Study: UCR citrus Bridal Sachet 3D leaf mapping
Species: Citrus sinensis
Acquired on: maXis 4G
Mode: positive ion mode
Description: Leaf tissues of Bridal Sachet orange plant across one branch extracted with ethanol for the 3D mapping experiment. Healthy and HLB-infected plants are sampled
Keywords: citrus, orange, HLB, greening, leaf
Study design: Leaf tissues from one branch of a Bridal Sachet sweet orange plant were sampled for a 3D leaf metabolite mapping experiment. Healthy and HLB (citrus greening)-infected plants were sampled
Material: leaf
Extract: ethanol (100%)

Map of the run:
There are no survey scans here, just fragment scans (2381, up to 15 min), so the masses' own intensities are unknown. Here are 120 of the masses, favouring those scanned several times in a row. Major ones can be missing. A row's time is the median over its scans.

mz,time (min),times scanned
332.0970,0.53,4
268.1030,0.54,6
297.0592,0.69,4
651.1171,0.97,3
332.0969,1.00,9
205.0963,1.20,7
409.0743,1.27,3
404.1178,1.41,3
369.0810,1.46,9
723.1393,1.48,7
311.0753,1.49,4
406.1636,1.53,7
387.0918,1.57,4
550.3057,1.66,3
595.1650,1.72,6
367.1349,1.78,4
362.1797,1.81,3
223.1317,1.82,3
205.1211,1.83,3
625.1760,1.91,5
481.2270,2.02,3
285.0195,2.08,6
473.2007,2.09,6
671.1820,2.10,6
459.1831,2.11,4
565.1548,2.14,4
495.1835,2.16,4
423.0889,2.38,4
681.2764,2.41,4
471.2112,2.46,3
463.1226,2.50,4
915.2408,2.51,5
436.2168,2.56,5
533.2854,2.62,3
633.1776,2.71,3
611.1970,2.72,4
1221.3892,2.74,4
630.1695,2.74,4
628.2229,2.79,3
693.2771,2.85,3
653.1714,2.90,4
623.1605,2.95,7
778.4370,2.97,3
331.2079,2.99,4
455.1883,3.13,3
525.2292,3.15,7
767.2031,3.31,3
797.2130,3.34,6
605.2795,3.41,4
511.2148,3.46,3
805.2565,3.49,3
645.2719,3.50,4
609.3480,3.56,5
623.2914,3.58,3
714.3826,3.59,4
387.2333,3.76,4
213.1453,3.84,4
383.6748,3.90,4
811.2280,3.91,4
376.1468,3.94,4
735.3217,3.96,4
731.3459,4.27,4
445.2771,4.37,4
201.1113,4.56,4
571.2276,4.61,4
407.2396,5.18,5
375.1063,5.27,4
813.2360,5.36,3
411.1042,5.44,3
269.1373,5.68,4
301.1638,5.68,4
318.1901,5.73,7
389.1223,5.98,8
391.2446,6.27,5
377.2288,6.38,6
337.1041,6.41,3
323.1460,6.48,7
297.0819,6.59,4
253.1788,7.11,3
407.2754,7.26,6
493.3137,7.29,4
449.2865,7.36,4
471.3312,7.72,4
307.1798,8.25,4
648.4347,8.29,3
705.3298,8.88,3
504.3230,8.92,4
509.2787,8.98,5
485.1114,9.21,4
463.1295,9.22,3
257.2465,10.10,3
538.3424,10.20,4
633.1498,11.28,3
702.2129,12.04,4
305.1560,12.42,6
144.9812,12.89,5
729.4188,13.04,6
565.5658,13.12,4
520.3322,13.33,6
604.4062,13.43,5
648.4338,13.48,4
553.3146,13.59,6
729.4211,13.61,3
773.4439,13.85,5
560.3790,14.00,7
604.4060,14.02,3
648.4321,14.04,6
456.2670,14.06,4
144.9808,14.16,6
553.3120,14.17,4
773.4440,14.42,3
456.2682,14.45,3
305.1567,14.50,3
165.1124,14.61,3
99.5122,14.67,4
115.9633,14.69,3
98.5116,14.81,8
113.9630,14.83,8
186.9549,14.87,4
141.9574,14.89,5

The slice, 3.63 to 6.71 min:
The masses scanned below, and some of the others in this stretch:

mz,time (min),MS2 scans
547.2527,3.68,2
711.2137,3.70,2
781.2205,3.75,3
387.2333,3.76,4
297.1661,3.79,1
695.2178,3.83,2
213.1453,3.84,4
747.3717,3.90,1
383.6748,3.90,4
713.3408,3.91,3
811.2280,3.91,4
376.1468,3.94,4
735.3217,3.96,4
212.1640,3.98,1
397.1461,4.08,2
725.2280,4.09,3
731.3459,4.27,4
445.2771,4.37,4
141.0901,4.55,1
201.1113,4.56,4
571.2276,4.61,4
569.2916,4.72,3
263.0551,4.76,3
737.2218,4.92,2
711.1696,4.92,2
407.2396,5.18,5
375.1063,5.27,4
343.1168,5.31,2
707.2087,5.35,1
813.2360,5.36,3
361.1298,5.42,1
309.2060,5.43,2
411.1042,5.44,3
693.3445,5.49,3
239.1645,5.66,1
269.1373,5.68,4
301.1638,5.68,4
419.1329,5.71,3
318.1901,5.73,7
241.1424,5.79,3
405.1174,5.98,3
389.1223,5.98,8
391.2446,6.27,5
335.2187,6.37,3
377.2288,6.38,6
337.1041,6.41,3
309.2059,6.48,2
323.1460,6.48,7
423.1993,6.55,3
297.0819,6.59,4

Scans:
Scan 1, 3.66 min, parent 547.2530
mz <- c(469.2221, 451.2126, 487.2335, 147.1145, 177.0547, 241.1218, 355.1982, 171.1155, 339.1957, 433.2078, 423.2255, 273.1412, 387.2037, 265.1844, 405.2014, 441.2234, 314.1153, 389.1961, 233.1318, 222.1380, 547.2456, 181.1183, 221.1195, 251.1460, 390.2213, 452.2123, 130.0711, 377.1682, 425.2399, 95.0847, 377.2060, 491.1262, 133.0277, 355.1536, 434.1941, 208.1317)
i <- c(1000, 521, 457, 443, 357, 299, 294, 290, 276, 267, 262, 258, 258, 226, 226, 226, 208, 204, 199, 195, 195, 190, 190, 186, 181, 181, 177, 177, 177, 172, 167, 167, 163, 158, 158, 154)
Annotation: Tentative composition C29H39O10+. Estimated probability 0.81.
Possible structures for C29H38O10 [M+H]+ (probability):
- C=C1C2CCC3(C)C(C4=CC(=O)OC4O)OC(=O)CC13OC1CC(OC(C)=O)C(C)(C)C(CC(=O)OC)C12C, p=0.10
- C=C1C2CCC3(C)C(C4=CC(O)OC4=O)OC(=O)CC13OC1CC(OC(C)=O)C(C)(C)C(CC(=O)OC)C12C, p=0.05
- something else, p=0.85
Peak formulas, by exact mass:
- 95.0847 C7H11+
- 133.0277 C8H5O2+
- 171.1155 C13H15+
- 177.0547 C10H9O3+
- 233.1318 C18H17+
- 241.1218 C16H17O2+
- 251.1460 C11H23O6+
- 339.1957 C22H27O3+
- 355.1536 C21H23O5+ loss of C8H16O5
- 355.1982 C15H31O9+ loss of C14H8O
- 377.2060 C25H29O3+ loss of C4H10O7
- 387.2037 C19H31O8+ loss of C10H8O2
- 389.1961 C22H29O6+ loss of C7H10O4
- 405.2014 C26H29O4+
- 433.2078 C20H33O10+ loss of C9H6
- 441.2234 C26H33O6+ loss of C3H6O4
- 451.2126 C27H31O6+
- 469.2221 C27H33O7+ loss of C2H6O3
- 487.2335 C27H35O8+ loss of C2H4O2
- 547.2456 C29H39O10+ precursor

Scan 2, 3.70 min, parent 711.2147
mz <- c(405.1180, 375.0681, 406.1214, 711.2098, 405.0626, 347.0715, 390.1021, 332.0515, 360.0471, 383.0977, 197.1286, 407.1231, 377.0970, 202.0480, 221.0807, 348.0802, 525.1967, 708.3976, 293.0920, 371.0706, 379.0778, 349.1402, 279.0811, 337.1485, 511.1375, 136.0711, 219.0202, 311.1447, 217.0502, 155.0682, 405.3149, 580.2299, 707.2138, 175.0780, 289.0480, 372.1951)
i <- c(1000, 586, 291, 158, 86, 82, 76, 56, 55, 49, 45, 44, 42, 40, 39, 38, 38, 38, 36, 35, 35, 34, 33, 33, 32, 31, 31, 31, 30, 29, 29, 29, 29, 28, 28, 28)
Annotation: Tentative composition C32H39O18+. Estimated probability 0.60.
Peak formulas, by exact mass:
- 375.0681 C18H15O9+
- 383.0977 C17H19O10+
- 405.0626 C15H17O13+
- 405.1180 C20H21O9+
- 711.2098 C32H39O18+ precursor

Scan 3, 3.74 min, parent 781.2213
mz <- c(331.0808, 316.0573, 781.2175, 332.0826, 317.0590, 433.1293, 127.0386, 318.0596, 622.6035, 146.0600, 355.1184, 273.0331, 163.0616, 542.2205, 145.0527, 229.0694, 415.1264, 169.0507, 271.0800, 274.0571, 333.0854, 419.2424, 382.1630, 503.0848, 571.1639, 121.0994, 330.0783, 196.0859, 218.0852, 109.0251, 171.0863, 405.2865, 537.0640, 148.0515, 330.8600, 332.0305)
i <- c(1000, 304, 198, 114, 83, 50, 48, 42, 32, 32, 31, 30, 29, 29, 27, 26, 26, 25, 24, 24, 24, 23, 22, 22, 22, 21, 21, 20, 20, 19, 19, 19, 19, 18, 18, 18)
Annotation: Tentative composition C35H41O20+. Estimated probability 0.82.
Peak formulas, by exact mass:
- 127.0386 C6H7O3+
- 331.0808 C17H15O7+
- 781.2175 C35H41O20+ precursor

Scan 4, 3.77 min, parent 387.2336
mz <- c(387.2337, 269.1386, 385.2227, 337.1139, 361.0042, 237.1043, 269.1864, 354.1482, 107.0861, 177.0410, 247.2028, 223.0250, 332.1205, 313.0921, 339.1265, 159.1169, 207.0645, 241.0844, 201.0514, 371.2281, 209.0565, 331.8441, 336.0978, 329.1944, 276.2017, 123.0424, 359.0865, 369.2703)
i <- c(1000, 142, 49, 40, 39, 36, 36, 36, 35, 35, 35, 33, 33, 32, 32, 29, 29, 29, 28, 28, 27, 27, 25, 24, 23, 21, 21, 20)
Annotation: Fragments with one fitting formula: 159.1169 C12H15+, 107.0861 C8H11+.

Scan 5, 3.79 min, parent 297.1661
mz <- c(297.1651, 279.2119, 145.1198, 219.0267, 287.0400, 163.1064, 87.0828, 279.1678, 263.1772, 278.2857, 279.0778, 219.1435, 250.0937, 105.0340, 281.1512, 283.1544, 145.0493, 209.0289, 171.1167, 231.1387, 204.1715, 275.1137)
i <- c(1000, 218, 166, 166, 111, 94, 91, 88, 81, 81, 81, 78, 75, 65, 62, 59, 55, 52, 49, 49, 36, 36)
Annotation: Mass differences fit H2S to 263.1772. Fragments with one fitting formula: 171.1167 C13H15+.

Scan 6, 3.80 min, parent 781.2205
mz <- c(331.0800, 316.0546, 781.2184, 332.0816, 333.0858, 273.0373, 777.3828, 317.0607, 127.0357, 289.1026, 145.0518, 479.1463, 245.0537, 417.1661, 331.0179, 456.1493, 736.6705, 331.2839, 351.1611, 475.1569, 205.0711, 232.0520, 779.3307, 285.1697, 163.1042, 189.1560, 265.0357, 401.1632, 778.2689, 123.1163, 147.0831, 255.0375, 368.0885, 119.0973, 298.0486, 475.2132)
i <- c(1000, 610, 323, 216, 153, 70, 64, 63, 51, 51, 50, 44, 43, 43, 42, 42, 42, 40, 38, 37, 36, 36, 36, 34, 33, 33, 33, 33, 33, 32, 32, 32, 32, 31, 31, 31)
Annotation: Tentative composition C35H41O20+. Estimated probability 0.82.
Peak formulas, by exact mass:
- 273.0373 C14H9O6+
- 289.1026 C23H13+
- 331.0800 C17H15O7+
- 781.2184 C35H41O20+ precursor

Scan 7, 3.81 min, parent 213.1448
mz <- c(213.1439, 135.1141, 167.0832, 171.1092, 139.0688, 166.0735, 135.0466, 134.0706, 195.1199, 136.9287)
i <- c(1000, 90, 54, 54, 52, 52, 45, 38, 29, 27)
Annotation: Composition C10H22NaO3+; not identified further. Another ion of the same compound would help confirm this.

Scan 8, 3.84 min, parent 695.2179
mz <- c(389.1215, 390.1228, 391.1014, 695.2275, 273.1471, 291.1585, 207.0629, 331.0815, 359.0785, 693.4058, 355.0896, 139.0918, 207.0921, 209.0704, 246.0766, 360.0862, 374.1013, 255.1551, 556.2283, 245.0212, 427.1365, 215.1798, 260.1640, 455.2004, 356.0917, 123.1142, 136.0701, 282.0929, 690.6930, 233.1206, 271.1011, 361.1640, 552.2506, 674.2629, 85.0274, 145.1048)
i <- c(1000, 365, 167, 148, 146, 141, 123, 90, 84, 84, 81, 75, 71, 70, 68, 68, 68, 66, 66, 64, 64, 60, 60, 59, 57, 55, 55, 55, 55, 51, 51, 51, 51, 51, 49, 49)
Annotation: Tentative composition C32H39O17+. Estimated probability 0.82.
Possible structures for C32H38O17 [M+H]+ (probability):
- COc1ccc(-c2oc3c(OC)c(OC)c(OC)c(OC)c3c(=O)c2OC2OC(COC(=O)CC(C)(O)CC(=O)O)C(O)C(O)C2O)cc1, p=0.07
- COc1ccc(-c2oc3cc(OC)c(OC)c(OC)c3c(=O)c2OC2OC(COC(=O)CC(C)(O)CC(=O)O)C(O)C(O)C2O)cc1OC, p=0.03
- something else, p=0.90
Peak formulas, by exact mass:
- 85.0274 C4H5O2+
- 207.0629 C11H11O4+
- 215.1798 C16H23+
- 271.1011 C9H19O9+
- 273.1471 C17H21O3+
- 291.1585 C17H23O4+
- 331.0815 C17H15O7+
- 359.0785 C11H19O13+
- 361.1640 C20H25O6+
- 389.1215 C20H21O8+
- 391.1014 C19H19O9+
- 427.1365 C23H23O8+
- 455.2004 C26H31O7+

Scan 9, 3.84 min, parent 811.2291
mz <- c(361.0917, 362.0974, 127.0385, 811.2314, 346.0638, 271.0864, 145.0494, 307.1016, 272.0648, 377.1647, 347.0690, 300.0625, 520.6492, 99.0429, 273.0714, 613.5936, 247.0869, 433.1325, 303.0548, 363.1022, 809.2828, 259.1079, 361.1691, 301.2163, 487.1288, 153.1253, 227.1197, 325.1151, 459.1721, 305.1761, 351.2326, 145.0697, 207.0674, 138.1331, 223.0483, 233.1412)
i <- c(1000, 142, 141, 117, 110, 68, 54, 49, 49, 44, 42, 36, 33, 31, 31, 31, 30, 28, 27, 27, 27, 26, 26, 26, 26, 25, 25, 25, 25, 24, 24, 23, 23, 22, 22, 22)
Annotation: Tentative composition C36H43O21+. Estimated probability 0.80.
Peak formulas, by exact mass:
- 127.0385 C6H7O3+
- 145.0494 C6H9O4+
- 307.1016 C12H19O9+
- 361.0917 C18H17O8+
- 377.1647 C13H29O12+
- 811.2314 C36H43O21+ precursor

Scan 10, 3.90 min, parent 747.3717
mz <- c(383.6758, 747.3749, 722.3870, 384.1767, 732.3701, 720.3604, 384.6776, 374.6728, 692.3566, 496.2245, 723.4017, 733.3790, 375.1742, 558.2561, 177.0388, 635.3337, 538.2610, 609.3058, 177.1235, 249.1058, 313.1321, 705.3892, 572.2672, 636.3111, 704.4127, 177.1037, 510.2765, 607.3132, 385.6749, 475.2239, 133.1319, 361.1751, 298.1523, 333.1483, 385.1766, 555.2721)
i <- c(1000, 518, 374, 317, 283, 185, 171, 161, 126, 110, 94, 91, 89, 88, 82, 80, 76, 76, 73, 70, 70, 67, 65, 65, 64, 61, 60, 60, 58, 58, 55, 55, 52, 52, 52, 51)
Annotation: Mass differences fit HCN to 720.3604. Fragments with one fitting formula: 133.1319 C6H17N2O+.

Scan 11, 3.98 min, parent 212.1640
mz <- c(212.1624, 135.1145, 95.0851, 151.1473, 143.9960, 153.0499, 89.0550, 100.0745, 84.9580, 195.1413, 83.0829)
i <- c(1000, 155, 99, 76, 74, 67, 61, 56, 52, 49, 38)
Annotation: Likely formula C12H21NO2 ([M+H]+, ion C12H22NO2+).

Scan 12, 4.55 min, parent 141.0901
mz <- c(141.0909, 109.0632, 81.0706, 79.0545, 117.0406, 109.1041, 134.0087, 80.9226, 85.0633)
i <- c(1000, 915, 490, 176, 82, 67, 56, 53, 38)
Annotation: Composition C8H13O2+; not identified further. Estimated probability 1.00.
Peak formulas, by exact mass:
- 79.0545 C6H7+ loss of C2H6O2
- 81.0706 C6H9+ loss of C2H4O2
- 85.0633 C5H9O+ loss of C3H4O
- 109.0632 C7H9O+ loss of CH4O
- 141.0909 C8H13O2+ precursor

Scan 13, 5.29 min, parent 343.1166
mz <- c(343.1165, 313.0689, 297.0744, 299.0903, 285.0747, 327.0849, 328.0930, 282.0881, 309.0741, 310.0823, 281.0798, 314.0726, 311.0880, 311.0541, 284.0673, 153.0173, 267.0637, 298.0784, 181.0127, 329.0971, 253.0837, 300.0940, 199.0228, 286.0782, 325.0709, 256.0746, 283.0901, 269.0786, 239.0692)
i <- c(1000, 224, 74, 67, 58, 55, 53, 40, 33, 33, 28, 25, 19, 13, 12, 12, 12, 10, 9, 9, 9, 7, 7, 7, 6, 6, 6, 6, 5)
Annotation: C19H18O6, seen as [M+H]+. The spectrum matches Scutellarein tetramethyl ether, COc1ccc(-c2cc(=O)c3c(OC)c(OC)c(OC)cc3o2)cc1 (MSI level 2).
Peak formulas, by exact mass:
- 153.0173 C7H5O4+ loss of C12H14O2
- 181.0127 C8H5O5+ loss of C11H14O
- 199.0228 C8H7O6+ loss of C11H12
- 239.0692 C15H11O3+ loss of C4H8O3
- 253.0837 C16H13O3+ loss of C3H6O3
- 267.0637 C16H11O4+ loss of C3H8O2
- 269.0786 C16H13O4+ loss of C3H6O2
- 281.0798 C17H13O4+ loss of C2H6O2
- 285.0747 C16H13O5+ loss of C3H6O
- 297.0744 C17H13O5+ loss of C2H6O
- 299.0903 C17H15O5+ loss of C2H4O
- 309.0741 C18H13O5+
- 311.0880 C18H15O5+ loss of CH4O
- 313.0689 C17H13O6+ loss of C2H6
- 327.0849 C18H15O6+ loss of CH4
- 343.1165 C19H19O6+ precursor

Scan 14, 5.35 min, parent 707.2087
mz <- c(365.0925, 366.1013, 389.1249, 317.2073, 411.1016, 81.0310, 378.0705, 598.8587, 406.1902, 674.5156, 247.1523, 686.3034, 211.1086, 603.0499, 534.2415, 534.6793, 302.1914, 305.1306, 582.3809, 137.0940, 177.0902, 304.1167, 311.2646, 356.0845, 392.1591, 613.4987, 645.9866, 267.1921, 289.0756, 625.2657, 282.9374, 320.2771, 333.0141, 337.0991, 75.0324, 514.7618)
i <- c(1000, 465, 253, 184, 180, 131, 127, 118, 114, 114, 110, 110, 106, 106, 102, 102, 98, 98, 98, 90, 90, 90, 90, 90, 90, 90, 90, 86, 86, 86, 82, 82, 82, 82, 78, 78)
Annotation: Comes out with scan 13, and the two masses fit one molecule, C19H18O6, as [M+H]+ there and [2M+Na]+ here. [2M+Na]+ of C19H18O6: Scutellarein tetramethyl ether, COc1ccc(-c2cc(=O)c3c(OC)c(OC)c(OC)cc3o2)cc1, or an isomer much like it. Another ion of the same compound would help confirm this. Estimated probability 0.93.
Peak formulas, by exact mass:
- 81.0310 C3H6NaO+
- 137.0940 C7H14NaO+
- 177.0902 C11H13O2+
- 211.1086 C13H16NaO+
- 247.1523 C12H23O5+
- 289.0756 C8H17O11+

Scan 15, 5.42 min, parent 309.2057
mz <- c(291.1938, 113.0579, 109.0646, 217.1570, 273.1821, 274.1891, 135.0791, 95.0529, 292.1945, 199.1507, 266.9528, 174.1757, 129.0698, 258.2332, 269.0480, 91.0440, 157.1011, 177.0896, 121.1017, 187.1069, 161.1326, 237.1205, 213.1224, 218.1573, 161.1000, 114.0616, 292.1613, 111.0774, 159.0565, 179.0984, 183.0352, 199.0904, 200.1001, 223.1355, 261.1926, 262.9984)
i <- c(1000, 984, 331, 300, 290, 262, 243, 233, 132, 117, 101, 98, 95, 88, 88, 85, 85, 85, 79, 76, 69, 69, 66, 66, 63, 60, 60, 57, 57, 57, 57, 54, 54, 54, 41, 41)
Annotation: Tentative composition C18H29O4+. Estimated probability 0.88.
Peak formulas, by exact mass:
- 109.0646 C7H9O+
- 113.0579 C6H9O2+ loss of C12H20O2
- 121.1017 C9H13+ loss of C9H16O4
- 129.0698 C10H9+
- 135.0791 C9H11O+ loss of C9H18O3
- 157.1011 C12H13+
- 161.1326 C12H17+ loss of C6H12O4
- 177.0896 C11H13O2+ loss of C7H16O2
- 217.1570 C15H21O+ loss of C3H8O3
- 273.1821 C18H25O2+ loss of 2 H2O
- 291.1938 C18H27O3+ loss of H2O

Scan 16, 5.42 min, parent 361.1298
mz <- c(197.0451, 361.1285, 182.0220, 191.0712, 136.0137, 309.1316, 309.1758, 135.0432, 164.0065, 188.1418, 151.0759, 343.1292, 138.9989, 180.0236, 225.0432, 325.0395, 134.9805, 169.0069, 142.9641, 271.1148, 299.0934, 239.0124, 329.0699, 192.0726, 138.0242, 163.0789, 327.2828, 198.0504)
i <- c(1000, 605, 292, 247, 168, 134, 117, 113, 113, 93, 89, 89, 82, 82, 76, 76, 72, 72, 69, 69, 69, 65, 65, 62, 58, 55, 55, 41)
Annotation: Likely formula C19H20O7 ([M+H]+, ion C19H21O7+). Estimated probability 0.92.
Possible structures for C19H20O7 [M+H]+ (probability):
- COc1ccc(C2CC(=O)c3c(cc(OC)c(OC)c3O)O2)cc1OC, p=0.15
- COc1ccc(C2CC(=O)c3c(cc(OC)c(O)c3OC)O2)cc1OC, p=0.04
- something else, p=0.81
Peak formulas, by exact mass:
- 135.0432 C8H7O2+
- 151.0759 C9H11O2+
- 191.0712 C11H11O3+ loss of C8H10O4
- 197.0451 C9H9O5+ loss of C10H12O2
- 361.1285 C19H21O7+ precursor

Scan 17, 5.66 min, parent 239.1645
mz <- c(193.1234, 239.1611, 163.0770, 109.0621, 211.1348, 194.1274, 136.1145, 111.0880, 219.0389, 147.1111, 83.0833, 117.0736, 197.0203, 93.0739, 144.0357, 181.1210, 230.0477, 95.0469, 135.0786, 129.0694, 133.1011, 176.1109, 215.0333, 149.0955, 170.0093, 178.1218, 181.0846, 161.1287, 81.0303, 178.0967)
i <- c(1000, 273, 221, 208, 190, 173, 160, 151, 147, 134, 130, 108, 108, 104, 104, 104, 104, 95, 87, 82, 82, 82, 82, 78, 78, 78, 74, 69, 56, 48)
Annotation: Tentative composition C14H23O3+. Much of the strong signal is not assigned to this ion.

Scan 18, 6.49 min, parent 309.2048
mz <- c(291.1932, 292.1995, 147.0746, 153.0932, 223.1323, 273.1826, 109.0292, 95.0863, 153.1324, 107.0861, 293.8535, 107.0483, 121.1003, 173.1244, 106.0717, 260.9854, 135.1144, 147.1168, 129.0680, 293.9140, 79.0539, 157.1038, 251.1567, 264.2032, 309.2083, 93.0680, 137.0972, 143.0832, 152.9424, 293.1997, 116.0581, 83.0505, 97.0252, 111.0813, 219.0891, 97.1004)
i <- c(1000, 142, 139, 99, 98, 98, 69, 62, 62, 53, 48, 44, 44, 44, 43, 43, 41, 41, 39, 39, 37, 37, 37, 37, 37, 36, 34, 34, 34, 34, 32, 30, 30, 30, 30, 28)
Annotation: Tentative composition C18H29O4+. Estimated probability 0.58.
Peak formulas, by exact mass:
- 95.0863 C7H11+
- 107.0483 C7H7O+
- 107.0861 C8H11+
- 109.0292 C6H5O2+
- 121.1003 C9H13+ loss of C9H16O4
- 147.1168 C11H15+ loss of C7H14O4
- 223.1323 C13H19O3+ loss of C5H10O
- 273.1826 C18H25O2+ loss of 2 H2O
- 291.1932 C18H27O3+ loss of H2O
- 309.2083 C18H29O4+ precursor

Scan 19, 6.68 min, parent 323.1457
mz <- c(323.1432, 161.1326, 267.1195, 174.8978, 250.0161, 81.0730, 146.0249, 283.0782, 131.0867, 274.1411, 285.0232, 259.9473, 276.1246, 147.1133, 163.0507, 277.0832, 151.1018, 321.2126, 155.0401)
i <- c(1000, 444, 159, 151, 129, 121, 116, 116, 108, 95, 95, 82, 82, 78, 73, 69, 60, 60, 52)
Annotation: Mass differences fit C6H8O6 to 147.1133. Fragments with one fitting formula: 161.1326 C12H17+.

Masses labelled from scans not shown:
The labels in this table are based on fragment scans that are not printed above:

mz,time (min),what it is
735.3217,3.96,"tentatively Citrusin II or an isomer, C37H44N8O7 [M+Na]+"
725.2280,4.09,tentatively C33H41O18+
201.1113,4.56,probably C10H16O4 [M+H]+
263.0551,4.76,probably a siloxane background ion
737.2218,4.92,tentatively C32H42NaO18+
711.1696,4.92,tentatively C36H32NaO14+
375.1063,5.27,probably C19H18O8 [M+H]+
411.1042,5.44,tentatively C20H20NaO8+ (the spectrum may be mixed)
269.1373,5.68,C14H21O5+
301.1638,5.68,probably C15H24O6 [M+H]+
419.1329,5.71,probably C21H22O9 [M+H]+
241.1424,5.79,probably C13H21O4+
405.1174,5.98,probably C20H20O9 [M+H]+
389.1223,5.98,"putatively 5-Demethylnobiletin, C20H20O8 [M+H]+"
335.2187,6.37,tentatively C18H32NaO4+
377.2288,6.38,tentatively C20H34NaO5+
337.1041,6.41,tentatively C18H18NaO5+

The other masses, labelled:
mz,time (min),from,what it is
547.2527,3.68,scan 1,tentatively C29H39O10+
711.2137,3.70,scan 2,tentatively C32H39O18+
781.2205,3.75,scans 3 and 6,tentatively C35H41O20+
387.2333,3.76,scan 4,unassigned
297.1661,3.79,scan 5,unassigned
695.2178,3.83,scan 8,tentatively C32H39O17+
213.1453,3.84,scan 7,probably C10H22NaO3+
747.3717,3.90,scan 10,unassigned
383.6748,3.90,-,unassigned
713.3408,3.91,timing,probably [M+H]+ of the molecule that gives 735.3217 (tentatively Citrusin II or an isomer)
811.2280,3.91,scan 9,tentatively C36H43O21+
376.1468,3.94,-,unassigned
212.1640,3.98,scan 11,probably C12H21NO2 [M+H]+
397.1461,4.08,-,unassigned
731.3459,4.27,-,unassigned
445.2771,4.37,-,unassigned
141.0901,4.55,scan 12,C8H13O2+
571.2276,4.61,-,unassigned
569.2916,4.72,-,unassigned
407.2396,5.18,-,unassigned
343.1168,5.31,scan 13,"putatively Scutellarein tetramethyl ether, C19H18O6 [M+H]+"
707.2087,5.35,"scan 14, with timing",probably [2M+Na]+ of the molecule that gives 343.1168 (putatively Scutellarein tetramethyl ether)
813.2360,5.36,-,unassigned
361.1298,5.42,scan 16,probably C19H20O7 [M+H]+
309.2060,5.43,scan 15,tentatively C18H29O4+
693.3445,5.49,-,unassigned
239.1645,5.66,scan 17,tentatively C14H23O3+ (the spectrum may be mixed)
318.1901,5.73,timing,probably [M+NH4]+ of the molecule that gives 301.1638 (C15H24O6)
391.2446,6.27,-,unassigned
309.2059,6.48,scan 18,tentatively C18H29O4+
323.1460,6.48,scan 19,unassigned
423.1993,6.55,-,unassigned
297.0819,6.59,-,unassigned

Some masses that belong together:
- At 3.96 min, 2 masses probably come from one molecule, tentatively Citrusin II or an isomer (C37H44N8O7): 735.3217 [M+Na]+ and 713.3408 [M+H]+.
- At 5.31 min, 2 masses probably come from one molecule, putatively Scutellarein tetramethyl ether (C19H18O6): 343.1168 [M+H]+ and 707.2087 [2M+Na]+.
- At 5.68 min, 2 masses probably come from one molecule, C15H24O6: 301.1638 [M+H]+ and 318.1901 [M+NH4]+.